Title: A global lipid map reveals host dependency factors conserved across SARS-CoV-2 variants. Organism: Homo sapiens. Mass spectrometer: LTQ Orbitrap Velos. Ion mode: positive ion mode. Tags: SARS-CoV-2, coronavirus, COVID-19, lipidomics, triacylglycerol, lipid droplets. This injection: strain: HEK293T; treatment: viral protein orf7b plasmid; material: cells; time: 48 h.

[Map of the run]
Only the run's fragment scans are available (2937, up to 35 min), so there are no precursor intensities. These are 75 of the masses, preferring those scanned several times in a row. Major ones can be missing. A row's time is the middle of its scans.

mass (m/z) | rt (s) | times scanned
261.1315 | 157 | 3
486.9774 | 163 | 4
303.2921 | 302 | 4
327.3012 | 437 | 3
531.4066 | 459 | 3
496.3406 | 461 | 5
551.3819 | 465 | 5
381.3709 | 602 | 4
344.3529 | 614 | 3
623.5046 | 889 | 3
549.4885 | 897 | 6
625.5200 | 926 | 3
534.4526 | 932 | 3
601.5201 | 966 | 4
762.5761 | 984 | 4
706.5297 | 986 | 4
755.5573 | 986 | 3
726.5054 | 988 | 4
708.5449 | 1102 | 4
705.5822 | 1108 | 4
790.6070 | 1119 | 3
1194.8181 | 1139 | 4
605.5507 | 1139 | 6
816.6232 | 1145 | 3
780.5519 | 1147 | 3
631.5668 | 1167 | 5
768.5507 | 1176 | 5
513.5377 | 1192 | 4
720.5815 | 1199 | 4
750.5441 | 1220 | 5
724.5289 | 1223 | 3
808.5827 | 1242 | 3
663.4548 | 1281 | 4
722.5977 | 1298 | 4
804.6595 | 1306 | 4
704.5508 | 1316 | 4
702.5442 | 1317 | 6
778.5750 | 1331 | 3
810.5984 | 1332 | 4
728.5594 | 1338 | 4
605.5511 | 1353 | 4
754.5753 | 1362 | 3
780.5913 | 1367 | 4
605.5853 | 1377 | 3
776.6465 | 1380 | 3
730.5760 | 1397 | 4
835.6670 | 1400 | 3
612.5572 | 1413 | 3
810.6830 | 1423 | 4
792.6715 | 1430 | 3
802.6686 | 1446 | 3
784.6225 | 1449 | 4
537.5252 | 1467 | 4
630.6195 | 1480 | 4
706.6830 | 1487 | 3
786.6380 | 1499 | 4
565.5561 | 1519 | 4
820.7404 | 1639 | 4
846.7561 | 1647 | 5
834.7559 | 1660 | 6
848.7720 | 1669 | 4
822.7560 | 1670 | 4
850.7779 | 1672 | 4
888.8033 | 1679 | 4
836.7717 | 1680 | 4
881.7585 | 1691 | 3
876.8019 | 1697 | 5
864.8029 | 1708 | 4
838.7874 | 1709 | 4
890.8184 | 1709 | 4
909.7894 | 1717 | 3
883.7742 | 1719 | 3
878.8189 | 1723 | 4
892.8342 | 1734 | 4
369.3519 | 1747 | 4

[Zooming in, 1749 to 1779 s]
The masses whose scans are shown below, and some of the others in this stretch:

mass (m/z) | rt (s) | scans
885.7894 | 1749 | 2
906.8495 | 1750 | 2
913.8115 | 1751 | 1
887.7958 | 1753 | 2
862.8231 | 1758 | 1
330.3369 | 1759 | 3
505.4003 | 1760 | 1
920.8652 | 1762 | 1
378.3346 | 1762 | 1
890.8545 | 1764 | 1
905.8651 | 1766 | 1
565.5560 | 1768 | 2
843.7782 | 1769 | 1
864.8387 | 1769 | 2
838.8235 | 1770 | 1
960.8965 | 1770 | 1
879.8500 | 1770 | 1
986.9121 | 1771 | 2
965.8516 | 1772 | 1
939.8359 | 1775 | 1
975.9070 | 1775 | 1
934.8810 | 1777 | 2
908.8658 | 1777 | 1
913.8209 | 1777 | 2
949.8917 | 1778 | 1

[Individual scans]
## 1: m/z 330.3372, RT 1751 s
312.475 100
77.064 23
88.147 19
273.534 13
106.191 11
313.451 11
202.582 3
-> The ion is C20H44NO2+. A better scan would help confirm this. Some main peaks are unassigned, so the spectrum may be mixed.

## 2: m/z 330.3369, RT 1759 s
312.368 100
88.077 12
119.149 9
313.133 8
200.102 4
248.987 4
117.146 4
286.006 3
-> Tentative composition C20H44NO2+. Some main peaks are unassigned, so the spectrum may be mixed.

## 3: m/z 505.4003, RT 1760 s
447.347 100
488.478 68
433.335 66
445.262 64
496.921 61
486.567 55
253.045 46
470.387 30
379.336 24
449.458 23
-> Tentative composition C30H53N2O4+. A better scan would help confirm this. Some main peaks are unassigned, so the spectrum may be mixed.

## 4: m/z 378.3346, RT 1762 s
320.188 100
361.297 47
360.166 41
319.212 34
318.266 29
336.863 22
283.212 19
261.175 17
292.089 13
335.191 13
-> Tentative composition C22H45NNaO2+. Another ion of the same compound would help confirm this. Some main peaks are unassigned, so the spectrum may be mixed.

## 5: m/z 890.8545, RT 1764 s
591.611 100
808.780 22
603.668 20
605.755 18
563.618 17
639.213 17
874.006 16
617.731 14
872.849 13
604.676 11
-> C57H112NO5+; most likely C57H111NO5 as [M+H]+. No structure assigned.

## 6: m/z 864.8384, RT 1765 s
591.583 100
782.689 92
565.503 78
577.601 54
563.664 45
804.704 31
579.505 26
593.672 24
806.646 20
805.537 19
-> Tentative composition C55H110NO5+. A better scan would help confirm this.

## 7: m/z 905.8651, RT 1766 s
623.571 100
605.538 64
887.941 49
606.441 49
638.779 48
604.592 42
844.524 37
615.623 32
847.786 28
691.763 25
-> Tentative composition C57H113N2O5+. Another ion of the same compound would help confirm this.

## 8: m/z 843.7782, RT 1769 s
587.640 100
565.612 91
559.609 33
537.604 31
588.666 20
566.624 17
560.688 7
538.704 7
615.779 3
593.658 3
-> Tentative composition C53H104NaO5+. Another ion of the same compound would help confirm this.

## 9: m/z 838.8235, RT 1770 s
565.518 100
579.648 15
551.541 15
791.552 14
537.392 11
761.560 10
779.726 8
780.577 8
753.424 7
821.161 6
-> Tentative composition C53H108NO5+. Some main peaks are unassigned, so the spectrum may be mixed.

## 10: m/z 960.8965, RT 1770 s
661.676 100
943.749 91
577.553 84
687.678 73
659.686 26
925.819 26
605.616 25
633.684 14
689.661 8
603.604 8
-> Tentative composition C61H118NO6+.

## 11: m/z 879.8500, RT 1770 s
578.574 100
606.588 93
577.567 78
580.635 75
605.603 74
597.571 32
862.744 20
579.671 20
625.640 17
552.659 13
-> Tentative composition C55H111N2O5+. Another ion of the same compound would help confirm this.

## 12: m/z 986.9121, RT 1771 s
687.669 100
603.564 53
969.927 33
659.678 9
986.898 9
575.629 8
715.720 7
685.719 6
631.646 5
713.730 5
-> Tentative composition C63H120NO6+.

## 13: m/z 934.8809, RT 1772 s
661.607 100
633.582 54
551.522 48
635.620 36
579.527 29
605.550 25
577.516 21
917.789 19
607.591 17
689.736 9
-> The ion is C59H116NO6+.

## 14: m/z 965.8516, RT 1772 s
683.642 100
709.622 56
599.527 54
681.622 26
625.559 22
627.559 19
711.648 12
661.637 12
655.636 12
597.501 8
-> Tentative composition C61H114NaO6+. A better scan would help confirm this.

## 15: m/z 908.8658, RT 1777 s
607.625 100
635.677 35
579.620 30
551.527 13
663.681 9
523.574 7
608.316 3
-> The ion is C57H114NO6+.

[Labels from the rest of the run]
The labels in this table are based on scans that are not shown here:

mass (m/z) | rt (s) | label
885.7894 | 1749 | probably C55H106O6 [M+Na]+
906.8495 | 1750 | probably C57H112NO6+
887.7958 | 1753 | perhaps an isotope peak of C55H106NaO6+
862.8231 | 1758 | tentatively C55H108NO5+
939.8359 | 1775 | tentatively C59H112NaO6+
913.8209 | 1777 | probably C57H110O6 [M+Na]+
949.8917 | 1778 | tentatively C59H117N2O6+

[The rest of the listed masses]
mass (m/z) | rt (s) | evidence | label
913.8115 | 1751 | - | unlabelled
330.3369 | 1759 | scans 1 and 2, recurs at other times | probably C20H44NO2+ (the spectrum may be mixed) (perhaps background, or a peak's tail)
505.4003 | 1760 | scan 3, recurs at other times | tentatively C30H53N2O4+ (the spectrum may be mixed) (perhaps background, or a peak's tail)
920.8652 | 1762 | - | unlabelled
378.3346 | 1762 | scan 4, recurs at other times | tentatively C22H45NNaO2+ (the spectrum may be mixed) (perhaps background, or a peak's tail)
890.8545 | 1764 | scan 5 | probably C57H111NO5 [M+H]+
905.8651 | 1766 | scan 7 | tentatively C57H113N2O5+
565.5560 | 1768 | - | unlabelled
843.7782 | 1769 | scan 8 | tentatively C53H104NaO5+
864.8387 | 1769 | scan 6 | tentatively C55H110NO5+
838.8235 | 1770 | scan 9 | tentatively C53H108NO5+ (the spectrum may be mixed)
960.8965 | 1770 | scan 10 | tentatively C61H118NO6+
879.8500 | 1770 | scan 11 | tentatively C55H111N2O5+
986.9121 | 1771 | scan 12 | tentatively C63H120NO6+
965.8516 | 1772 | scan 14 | tentatively C61H114NaO6+
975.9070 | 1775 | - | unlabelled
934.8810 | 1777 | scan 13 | probably C59H116NO6+
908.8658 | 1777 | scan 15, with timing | probably [M+NH4]+ of the molecule that gives 913.8209 (C57H110O6)

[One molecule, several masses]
- At 1777 s, 2 masses probably come from one molecule, C57H110O6: 913.8209 [M+Na]+ and 908.8658 [M+NH4]+.